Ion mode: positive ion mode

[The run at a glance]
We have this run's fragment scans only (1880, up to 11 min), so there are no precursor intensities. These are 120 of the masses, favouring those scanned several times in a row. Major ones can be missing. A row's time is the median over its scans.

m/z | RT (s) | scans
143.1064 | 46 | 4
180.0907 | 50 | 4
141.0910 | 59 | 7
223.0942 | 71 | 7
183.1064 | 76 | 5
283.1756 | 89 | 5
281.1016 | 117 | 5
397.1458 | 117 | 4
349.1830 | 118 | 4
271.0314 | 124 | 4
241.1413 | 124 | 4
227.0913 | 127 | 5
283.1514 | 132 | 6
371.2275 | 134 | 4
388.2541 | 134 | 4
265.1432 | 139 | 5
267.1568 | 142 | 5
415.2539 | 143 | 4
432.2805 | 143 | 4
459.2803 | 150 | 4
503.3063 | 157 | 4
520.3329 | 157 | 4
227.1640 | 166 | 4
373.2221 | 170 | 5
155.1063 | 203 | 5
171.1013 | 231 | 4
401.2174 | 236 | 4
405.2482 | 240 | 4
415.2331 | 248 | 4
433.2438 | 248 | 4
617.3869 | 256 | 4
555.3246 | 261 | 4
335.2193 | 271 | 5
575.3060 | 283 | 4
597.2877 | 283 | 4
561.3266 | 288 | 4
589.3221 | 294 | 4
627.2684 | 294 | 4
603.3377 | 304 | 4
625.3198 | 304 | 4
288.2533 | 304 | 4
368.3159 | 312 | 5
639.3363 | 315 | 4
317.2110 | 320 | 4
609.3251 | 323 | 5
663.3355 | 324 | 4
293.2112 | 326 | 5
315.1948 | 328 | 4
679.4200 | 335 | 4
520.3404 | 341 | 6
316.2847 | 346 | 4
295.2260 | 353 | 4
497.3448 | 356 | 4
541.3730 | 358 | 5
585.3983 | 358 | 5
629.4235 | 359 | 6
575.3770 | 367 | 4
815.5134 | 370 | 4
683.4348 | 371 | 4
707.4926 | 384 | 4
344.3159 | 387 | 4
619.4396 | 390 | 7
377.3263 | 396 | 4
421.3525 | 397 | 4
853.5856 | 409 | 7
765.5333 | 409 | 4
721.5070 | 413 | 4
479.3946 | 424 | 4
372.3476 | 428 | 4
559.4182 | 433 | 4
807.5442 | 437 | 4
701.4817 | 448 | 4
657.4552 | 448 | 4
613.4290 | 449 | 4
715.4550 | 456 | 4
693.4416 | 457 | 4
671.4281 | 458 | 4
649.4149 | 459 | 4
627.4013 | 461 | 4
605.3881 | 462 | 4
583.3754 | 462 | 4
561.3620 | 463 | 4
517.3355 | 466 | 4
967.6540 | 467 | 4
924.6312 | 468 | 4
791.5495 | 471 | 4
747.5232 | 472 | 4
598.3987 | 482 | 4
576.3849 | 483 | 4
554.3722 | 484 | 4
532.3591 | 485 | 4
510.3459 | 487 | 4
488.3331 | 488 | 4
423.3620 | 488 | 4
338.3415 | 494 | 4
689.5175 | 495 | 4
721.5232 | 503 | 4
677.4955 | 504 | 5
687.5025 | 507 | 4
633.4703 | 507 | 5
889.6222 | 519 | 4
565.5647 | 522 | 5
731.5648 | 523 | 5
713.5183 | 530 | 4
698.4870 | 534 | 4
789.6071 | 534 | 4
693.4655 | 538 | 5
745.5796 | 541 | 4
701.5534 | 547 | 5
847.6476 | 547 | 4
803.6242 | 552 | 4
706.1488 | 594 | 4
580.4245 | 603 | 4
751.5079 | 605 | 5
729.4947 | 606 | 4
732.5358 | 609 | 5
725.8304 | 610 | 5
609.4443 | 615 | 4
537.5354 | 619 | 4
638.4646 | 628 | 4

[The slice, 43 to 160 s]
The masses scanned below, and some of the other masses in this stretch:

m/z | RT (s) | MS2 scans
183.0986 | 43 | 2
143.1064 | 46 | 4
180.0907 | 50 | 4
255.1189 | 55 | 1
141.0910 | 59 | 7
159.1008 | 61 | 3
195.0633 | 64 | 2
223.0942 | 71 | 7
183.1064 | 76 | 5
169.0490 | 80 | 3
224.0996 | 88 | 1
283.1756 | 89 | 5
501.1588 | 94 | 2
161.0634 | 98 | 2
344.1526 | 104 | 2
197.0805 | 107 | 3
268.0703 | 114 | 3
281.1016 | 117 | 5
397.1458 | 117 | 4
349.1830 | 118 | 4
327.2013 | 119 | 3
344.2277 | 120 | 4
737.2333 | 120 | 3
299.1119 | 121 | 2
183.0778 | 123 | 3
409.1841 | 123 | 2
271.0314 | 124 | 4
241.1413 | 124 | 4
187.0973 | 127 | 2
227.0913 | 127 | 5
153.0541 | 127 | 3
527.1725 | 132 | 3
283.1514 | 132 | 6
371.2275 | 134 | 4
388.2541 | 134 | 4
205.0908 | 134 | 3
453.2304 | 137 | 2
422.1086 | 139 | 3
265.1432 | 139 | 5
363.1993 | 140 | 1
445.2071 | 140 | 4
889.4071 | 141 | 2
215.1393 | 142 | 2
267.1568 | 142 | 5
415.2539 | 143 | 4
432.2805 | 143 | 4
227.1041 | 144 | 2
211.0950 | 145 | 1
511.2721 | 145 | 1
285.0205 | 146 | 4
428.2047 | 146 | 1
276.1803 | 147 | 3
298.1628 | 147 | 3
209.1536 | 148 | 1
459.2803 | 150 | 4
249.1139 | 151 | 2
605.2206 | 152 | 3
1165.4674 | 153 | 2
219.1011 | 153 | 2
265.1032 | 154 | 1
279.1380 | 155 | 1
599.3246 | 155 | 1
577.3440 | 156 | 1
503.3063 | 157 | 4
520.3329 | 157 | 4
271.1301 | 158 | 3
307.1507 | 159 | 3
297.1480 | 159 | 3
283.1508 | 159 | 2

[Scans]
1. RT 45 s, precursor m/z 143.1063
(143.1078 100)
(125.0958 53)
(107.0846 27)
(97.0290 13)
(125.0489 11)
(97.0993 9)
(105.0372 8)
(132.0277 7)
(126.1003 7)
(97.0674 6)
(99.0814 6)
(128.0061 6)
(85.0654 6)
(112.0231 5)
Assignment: Ion C8H15O2+, likely [M+H]+ of C8H14O2; structure open. This scan alone may not settle the call.
Possible structures for C8H14O2 [M+H]+ (probability): 20% gamma-Octanolactone, CCCCC1CCC(=O)O1 | 4% 5,7-dimethyloxepan-2-one, CC1CCC(=O)OC(C)C1 | 4% 4-butyloxolan-2-one, CCCCC1COC(=O)C1 | 72% none of these
Peaks: 143.1078 C8H15O2+ (precursor) | 125.0958 C8H13O+ | 107.0846 C8H11+ | 85.0654 C5H9O+

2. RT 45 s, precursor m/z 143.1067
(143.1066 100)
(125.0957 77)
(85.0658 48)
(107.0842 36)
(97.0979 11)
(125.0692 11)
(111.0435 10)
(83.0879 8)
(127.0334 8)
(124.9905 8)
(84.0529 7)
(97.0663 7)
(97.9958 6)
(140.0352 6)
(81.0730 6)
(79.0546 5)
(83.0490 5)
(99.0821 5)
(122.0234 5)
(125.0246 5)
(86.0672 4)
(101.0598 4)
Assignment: The ion is C8H15O2+. This scan alone may not settle the call.

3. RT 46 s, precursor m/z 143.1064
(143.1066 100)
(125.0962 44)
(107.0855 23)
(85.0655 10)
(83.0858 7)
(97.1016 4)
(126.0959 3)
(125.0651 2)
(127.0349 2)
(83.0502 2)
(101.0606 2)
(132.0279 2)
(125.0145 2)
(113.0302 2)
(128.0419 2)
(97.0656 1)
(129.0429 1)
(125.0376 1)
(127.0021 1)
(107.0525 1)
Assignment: Ion C8H15O2+, likely [M+H]+ of C8H14O2; structure open. This scan alone may not settle the call.
Peaks: 143.1066 C8H15O2+ (precursor) | 125.0962 C8H13O+ | 107.0855 C8H11+ | 97.1016 C7H13+ | 85.0655 C5H9O+ | 83.0858 C6H11+

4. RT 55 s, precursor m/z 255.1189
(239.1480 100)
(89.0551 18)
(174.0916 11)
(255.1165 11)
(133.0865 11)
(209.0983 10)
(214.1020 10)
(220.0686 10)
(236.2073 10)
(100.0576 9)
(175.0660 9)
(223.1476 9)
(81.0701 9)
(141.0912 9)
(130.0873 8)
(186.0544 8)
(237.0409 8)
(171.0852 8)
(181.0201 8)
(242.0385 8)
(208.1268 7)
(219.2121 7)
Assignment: Small ions: 141.0912 C8H13O2+, 81.0701 C6H9+.

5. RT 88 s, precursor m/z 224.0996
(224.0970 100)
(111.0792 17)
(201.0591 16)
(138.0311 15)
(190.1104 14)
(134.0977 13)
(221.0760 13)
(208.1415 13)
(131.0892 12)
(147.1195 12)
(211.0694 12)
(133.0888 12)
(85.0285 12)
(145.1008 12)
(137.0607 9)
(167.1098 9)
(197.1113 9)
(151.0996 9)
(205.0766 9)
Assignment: Best ion formula, uncertain: C12H15O4+. What was isolated is the M+1 isotope of that ion.

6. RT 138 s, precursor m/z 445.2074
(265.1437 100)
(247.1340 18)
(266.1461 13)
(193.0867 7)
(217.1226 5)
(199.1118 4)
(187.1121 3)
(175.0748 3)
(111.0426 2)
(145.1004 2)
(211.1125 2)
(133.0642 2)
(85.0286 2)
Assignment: Level 2: C21H32O10 | [M+H]+ | C1OC2(C)CC(OC3OC(CO)C(O)C(O)C3O)CC1(C)C2(O)C=CC(C)=CC(=O)O No standard was run, so an isomer is possible. Compound class: Prenol lipids.
Peaks: 265.1437 C15H21O4+ | 217.1226 C14H17O2+ | 199.1118 C14H15O+ | 187.1121 C13H15O+ | 85.0286 C4H5O2+

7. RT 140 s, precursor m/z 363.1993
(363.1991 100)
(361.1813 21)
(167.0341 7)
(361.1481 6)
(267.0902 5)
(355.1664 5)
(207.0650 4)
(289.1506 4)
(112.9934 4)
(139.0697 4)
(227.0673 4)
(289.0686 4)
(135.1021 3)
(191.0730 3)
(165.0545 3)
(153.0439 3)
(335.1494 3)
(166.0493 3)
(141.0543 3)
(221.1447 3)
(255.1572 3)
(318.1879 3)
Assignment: Best ion formula, uncertain: C15H32NaO8+. This ion alone may not settle the call.

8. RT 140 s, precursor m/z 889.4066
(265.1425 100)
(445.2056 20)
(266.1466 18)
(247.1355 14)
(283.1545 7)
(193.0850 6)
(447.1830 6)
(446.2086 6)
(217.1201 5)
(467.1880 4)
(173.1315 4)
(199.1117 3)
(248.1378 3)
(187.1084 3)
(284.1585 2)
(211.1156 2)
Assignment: Appears at about the same time as scan 6, and together they fit one molecule, C21H32O10, as [M+H]+ there and [2M+H]+ here. That would make the ion C42H65O20+.
Peaks: 445.2056 C21H33O10+ | 283.1545 C15H23O5+ | 265.1425 C15H21O4+ | 193.0850 C11H13O3+

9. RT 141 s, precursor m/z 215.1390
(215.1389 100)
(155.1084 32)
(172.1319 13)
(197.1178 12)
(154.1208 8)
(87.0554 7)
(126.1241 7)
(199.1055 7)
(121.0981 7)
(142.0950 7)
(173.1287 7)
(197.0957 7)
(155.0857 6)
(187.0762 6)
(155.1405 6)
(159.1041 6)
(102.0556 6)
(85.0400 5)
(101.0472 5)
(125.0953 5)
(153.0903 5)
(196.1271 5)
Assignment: The ion is C10H19N2O3+. This scan alone may not settle the call.

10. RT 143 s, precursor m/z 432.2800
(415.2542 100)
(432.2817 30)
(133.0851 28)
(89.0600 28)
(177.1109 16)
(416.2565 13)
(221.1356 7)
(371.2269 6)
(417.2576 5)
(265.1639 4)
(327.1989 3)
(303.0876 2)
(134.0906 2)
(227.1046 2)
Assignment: [M+NH4]+ of C18H38O10, probably Nonaethylene glycol, OCCOCCOCCOCCOCCOCCOCCOCCOCCO. Class: Organooxygen compounds.
Possible structures for C18H38O10 [M+NH4]+ (probability): 87% Nonaethylene glycol, OCCOCCOCCOCCOCCOCCOCCOCCOCCO | 13% none of these
Peaks: 432.2817 C18H42NO10+ (precursor) | 415.2542 C18H39O10+ | 371.2269 C16H35O9+ (*OCCOCCOCCOCCOCCOCCOCCOCCO) | 177.1109 C8H17O4+ (*CCOCCOCCOCCO) | 133.0851 C6H13O3+ (*CCOCCOCCO) | 89.0600 C4H9O2+ (*CCOCCO)

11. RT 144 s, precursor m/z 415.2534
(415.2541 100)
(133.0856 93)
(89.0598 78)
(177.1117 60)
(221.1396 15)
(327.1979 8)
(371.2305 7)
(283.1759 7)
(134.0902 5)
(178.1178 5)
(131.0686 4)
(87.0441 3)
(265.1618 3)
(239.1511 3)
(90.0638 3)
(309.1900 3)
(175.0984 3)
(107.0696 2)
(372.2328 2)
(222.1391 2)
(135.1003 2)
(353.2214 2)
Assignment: Comes out with scan 10, and together they fit one molecule, C18H38O10, as [M+NH4]+ there and [M+H]+ here. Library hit: Nonaethylene glycol; C18H38O10; [M+H]+; OCCOCCOCCOCCOCCOCCOCCOCCOCCO. Class: Organic oxygen compounds / Organooxygen compounds.
Peaks: 415.2541 C18H39O10+ (precursor) | 309.1900 C14H29O7+ (*CCOCCOCCOCCOCCOCCOCCO) | 283.1759 C12H27O7+ (*OCCOCCOCCOCCOCCOCCO) | 177.1117 C8H17O4+ (*CCOCCOCCOCCO) | 133.0856 C6H13O3+ (*CCOCCOCCO) | 107.0696 C4H11O3+ (*OCCOCCO) | 89.0598 C4H9O2+ (*CCOCCO) | 87.0441 C4H7O2+

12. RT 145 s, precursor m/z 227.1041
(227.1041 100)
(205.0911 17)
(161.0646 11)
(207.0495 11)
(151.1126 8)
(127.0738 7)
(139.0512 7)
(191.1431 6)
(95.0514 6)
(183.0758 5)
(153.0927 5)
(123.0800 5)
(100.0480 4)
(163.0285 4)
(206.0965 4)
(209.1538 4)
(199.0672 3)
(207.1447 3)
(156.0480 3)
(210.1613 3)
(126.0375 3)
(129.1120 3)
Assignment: Small ions: 123.0800 C8H11O+.

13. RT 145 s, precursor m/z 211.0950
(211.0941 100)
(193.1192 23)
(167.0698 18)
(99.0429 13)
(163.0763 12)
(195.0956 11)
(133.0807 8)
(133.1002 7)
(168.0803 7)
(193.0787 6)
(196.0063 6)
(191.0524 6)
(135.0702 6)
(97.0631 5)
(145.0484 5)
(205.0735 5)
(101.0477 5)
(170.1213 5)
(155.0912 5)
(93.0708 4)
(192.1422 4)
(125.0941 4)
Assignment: Best ion formula, uncertain: C9H16NaO4+. This scan alone may not settle the call.

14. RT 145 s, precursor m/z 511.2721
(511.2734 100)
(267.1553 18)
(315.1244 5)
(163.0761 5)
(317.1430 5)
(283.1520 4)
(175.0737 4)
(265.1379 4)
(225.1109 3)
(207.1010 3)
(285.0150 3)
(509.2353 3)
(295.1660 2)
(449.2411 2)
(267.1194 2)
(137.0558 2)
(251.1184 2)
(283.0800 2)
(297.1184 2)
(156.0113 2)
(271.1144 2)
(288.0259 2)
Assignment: Best ion formula, uncertain: C21H44NaO12+. This ion alone may not settle the call.

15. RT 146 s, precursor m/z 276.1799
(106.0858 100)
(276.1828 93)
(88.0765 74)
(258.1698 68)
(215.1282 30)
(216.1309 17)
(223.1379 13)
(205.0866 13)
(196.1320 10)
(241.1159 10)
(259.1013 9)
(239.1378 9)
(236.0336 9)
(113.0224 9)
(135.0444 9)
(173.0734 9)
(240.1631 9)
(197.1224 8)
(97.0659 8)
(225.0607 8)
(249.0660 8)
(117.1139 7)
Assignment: Neutral losses: H2O to 258.1698. Small ions: 117.1139 C4H13N4+, 106.0858 C4H12NO2+.

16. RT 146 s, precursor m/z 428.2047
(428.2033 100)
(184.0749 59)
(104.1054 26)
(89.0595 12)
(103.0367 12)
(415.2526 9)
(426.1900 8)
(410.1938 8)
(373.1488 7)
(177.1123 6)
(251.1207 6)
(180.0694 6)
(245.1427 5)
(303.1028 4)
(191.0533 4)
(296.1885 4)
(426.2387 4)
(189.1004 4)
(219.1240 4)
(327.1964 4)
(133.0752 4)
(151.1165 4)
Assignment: A weak lead: LPC 9:1;O2, C17H34NO9P, [M+H]+.
Peaks: 428.2033 C17H35NO9P+ (precursor) | 410.1938 C17H33NO8P+ | 184.0749 C12H10NO+ | 177.1123 C8H17O4+ | 89.0595 C4H9O2+

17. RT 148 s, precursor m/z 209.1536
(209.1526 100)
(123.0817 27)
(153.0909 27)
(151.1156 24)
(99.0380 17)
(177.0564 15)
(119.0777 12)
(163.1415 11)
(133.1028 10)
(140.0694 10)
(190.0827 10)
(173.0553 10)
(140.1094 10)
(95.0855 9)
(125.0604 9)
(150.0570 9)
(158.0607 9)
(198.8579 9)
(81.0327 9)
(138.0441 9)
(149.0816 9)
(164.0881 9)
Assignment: The ion is C13H21O2+.

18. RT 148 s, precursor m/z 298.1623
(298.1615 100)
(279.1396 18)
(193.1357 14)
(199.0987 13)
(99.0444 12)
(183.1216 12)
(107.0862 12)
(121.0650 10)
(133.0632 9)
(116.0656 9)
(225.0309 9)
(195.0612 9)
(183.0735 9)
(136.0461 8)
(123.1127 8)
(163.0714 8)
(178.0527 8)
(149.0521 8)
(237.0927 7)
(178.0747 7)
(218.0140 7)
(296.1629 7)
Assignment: Best ion formula, uncertain: C13H25NNaO5+. This ion alone may not settle the call.

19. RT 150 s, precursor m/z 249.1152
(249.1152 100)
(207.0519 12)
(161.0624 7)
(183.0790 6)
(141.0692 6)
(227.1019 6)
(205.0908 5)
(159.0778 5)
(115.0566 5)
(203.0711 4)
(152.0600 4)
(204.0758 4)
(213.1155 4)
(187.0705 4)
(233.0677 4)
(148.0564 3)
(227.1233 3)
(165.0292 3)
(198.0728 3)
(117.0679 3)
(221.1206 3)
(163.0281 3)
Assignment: Neutral losses: CO to 221.1206. Small ions: 141.0692 C11H9+.

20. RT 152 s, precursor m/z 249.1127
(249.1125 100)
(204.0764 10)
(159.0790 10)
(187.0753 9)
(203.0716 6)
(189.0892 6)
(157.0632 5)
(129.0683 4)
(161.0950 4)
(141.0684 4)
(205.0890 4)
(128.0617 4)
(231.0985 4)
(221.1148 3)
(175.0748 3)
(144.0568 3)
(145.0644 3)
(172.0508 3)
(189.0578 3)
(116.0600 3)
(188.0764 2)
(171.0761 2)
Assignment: The ion is C14H17O4+. This scan alone may not settle the call.

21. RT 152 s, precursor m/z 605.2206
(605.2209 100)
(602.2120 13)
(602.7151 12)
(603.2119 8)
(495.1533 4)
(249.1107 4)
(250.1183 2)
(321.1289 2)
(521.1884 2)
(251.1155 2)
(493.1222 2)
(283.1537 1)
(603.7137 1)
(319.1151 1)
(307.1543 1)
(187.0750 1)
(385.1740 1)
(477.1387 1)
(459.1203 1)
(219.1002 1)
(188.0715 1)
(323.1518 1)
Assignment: The ion is C28H38NaO13+. This scan alone may not settle the call.

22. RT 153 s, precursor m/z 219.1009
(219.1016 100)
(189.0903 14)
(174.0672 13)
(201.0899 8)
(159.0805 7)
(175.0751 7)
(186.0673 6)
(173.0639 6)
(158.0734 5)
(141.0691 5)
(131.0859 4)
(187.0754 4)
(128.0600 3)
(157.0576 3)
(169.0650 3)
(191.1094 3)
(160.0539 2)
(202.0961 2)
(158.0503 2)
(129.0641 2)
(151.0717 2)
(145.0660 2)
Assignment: Ion C13H15O3+, likely [M+H]+ of C13H14O3; structure open.
Peaks: 219.1016 C13H15O3+ (precursor) | 201.0899 C13H13O2+ | 189.0903 C12H13O2+ | 187.0754 C12H11O2+ | 186.0673 C12H10O2+• | 175.0751 C11H11O2+ | 174.0672 C11H10O2+• | 169.0650 C12H9O+ | 159.0805 C11H11O+ | 141.0691 C11H9+ | 131.0859 C10H11+

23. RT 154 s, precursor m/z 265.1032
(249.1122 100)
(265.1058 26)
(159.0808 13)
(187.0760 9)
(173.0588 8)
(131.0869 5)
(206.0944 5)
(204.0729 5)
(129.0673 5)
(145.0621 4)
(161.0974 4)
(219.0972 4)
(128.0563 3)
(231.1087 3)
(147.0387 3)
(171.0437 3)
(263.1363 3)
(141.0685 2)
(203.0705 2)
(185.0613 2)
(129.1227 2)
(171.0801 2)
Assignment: Best ion formula, uncertain: C12H18NaO5+. This scan alone may not settle the call.

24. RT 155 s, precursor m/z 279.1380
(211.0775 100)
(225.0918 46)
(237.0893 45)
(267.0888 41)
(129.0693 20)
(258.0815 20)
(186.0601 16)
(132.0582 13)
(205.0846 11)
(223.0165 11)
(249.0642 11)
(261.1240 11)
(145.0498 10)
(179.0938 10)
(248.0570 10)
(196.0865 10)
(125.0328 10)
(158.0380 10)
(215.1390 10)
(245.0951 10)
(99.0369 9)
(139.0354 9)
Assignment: Small ions: 129.0693 C10H9+.

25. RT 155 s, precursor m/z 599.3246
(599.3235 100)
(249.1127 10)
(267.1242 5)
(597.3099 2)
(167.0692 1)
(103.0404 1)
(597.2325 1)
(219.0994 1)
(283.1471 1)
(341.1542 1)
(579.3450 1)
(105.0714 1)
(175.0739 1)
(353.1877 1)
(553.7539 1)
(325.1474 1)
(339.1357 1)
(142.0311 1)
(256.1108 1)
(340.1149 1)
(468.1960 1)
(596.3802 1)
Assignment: Ion C25H52NaO14+, likely [M+Na]+ of C25H52O14; structure open. Class: Glycerolipids. This ion alone may not settle the call.
Peaks: 599.3235 C25H52NaO14+ (precursor) | 325.1474 C13H25O9+ | 283.1471 C22H19+ | 249.1127 C14H17O4+ | 167.0692 C9H11O3+

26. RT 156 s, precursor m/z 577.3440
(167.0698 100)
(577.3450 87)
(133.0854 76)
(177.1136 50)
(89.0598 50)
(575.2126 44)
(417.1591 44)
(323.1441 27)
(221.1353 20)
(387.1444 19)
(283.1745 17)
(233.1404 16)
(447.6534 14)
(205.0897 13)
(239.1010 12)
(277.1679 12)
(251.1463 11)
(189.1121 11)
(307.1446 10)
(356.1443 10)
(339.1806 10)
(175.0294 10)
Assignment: Comes out with scan 25, and the two masses fit one molecule, C25H52O14, as [M+Na]+ there and [M+H]+ here. That would make the ion C25H53O14+.

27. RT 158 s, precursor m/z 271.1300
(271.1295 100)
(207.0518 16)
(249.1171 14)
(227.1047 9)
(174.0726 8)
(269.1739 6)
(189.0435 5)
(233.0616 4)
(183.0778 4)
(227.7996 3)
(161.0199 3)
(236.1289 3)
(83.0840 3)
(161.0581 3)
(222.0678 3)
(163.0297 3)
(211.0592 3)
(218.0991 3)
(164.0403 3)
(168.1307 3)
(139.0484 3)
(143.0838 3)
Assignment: Best ion formula, uncertain: C15H20NaO3+. This scan alone may not settle the call.

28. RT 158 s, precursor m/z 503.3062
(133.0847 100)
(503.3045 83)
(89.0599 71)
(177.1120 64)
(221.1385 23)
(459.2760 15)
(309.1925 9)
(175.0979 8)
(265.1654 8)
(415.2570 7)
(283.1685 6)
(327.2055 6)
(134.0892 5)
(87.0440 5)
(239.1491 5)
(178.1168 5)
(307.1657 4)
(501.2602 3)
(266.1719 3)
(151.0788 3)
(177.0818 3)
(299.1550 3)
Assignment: [M+H]+ of C22H46O12, probably undecaethylene glycol, OCCOCCOCCOCCOCCOCCOCCOCCOCCOCCOCCO. Class: Organooxygen compounds. This scan alone may not settle the call.
Possible structures for C22H46O12 [M+H]+ (probability): 78% undecaethylene glycol, OCCOCCOCCOCCOCCOCCOCCOCCOCCOCCOCCO | 22% none of these
Peaks: 503.3045 C22H47O12+ (precursor) | 239.1491 C10H23O6+ (*OCCOCCOCCOCCOCCO) | 221.1385 C10H21O5+ (*CCOCCOCCOCCOCCO) | 177.1120 C8H17O4+ (*CCOCCOCCOCCO) | 133.0847 C6H13O3+ (*CCOCCOCCO) | 89.0599 C4H9O2+ (*CCOCCO) | 87.0440 C4H7O2+

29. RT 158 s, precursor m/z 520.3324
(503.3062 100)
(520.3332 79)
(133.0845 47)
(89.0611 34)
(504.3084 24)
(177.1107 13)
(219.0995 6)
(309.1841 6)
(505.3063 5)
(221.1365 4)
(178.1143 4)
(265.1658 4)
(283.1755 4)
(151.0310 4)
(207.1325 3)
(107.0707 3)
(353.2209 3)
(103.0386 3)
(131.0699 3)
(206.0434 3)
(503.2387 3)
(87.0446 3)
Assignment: Elutes with scan 28, and together they fit one molecule, C22H46O12, as [M+H]+ there and [M+NH4]+ here. That would make the ion C22H50NO12+.

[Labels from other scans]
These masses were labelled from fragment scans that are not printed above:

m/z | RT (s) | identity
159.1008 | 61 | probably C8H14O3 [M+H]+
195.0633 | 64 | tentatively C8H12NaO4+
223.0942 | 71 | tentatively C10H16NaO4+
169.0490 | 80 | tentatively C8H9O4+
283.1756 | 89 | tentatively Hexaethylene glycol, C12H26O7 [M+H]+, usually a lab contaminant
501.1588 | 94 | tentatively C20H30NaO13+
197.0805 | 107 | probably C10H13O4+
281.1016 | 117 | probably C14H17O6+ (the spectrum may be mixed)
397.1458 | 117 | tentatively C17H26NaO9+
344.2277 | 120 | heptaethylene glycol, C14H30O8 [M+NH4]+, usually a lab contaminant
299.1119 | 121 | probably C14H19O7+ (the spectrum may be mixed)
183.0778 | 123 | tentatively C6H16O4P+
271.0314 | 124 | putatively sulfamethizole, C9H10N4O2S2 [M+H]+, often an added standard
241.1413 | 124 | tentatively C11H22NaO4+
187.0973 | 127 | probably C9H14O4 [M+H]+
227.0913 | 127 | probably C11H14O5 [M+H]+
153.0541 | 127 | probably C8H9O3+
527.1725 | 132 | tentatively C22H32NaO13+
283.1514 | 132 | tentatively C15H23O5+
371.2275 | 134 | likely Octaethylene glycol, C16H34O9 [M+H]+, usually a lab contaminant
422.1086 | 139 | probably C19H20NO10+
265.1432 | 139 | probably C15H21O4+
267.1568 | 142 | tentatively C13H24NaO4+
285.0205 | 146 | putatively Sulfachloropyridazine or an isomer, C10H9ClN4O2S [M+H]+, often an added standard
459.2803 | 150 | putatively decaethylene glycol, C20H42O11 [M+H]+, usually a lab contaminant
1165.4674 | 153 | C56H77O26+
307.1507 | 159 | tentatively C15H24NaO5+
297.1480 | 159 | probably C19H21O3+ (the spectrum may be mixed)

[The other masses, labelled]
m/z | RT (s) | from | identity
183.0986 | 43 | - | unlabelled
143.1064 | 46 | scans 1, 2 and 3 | probably C8H14O2 [M+H]+
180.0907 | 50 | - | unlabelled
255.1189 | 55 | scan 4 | unlabelled
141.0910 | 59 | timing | probably [M+H-H2O]+ of the molecule that gives 159.1008 (C8H14O3)
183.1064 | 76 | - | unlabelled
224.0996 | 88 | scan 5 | perhaps an isotope peak of C12H15O4+
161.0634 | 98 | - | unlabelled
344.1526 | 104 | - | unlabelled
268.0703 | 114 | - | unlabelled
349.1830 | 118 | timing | probably [M+Na]+ of the molecule that gives 344.2277 (heptaethylene glycol), usually a lab contaminant
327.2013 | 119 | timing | probably [M+H]+ of the molecule that gives 344.2277 (heptaethylene glycol), usually a lab contaminant
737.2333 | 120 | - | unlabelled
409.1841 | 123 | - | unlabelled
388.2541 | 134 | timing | probably [M+NH4]+ of the molecule that gives 371.2275 (likely Octaethylene glycol), usually a lab contaminant
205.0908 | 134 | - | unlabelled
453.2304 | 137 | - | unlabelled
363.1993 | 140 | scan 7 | tentatively C15H32NaO8+
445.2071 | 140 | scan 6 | putatively CC(C=CC1(O)C2(C)COC1(C)CC(OC1OC(CO)C(O)C(O)C1O)C2)=CC(=O)O or an isomer, C21H32O10 [M+H]+
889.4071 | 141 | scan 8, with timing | probably [2M+H]+ of the molecule that gives 445.2071 (C21H32O10)
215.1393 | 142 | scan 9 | probably C10H19N2O3+
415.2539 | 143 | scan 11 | putatively Nonaethylene glycol, C18H38O10 [M+H]+, usually a lab contaminant
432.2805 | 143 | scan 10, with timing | probably [M+NH4]+ of the molecule that gives 415.2539 (putatively Nonaethylene glycol), usually a lab contaminant
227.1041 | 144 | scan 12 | unlabelled
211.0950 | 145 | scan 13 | tentatively C9H16NaO4+
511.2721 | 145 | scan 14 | tentatively C21H44NaO12+
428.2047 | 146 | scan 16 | tentatively LPC 9:1;O2, C17H34NO9P [M+H]+
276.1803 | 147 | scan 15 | unlabelled
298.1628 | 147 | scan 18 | tentatively C13H25NNaO5+
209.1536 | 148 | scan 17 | probably C13H21O2+
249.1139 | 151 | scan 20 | probably C14H17O4+
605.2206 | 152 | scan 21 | probably C28H38NaO13+
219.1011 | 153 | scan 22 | probably C13H14O3 [M+H]+
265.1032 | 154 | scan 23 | tentatively C12H18NaO5+
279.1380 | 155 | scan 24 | unlabelled
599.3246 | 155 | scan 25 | probably C25H52O14 [M+Na]+
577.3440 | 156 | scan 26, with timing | probably [M+H]+ of the molecule that gives 599.3246 (C25H52O14)
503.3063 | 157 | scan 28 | likely undecaethylene glycol, C22H46O12 [M+H]+, usually a lab contaminant
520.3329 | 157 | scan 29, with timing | probably [M+NH4]+ of the molecule that gives 503.3063 (likely undecaethylene glycol), usually a lab contaminant
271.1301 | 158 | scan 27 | tentatively C15H20NaO3+
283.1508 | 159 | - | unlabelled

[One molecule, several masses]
- At 61 s, 2 masses probably come from one molecule, C8H14O3: 159.1008 [M+H]+ and 141.0910 [M+H-H2O]+.
- At 120 s, 3 masses probably come from one molecule, heptaethylene glycol (C14H30O8), usually a lab contaminant: 344.2277 [M+NH4]+, 327.2013 [M+H]+ and 349.1830 [M+Na]+.
- At 134 s, 2 masses probably come from one molecule, likely Octaethylene glycol (C16H34O9), usually a lab contaminant: 371.2275 [M+H]+ and 388.2541 [M+NH4]+.
- At 140 s, 2 masses probably come from one molecule, putatively CC(C=CC1(O)C2(C)COC1(C)CC(OC1OC(CO)C(O)C(O)C1O)C2)=CC(=O)O or an isomer (C21H32O10): 445.2071 [M+H]+ and 889.4071 [2M+H]+.
- At 143 s, 2 masses probably come from one molecule, putatively Nonaethylene glycol (C18H38O10), usually a lab contaminant: 415.2539 [M+H]+ and 432.2805 [M+NH4]+.
- At 155 s, 2 masses probably come from one molecule, C25H52O14: 599.3246 [M+Na]+ and 577.3440 [M+H]+.
- At 157 s, 2 masses probably come from one molecule, likely undecaethylene glycol (C22H46O12), usually a lab contaminant: 503.3063 [M+H]+ and 520.3329 [M+NH4]+.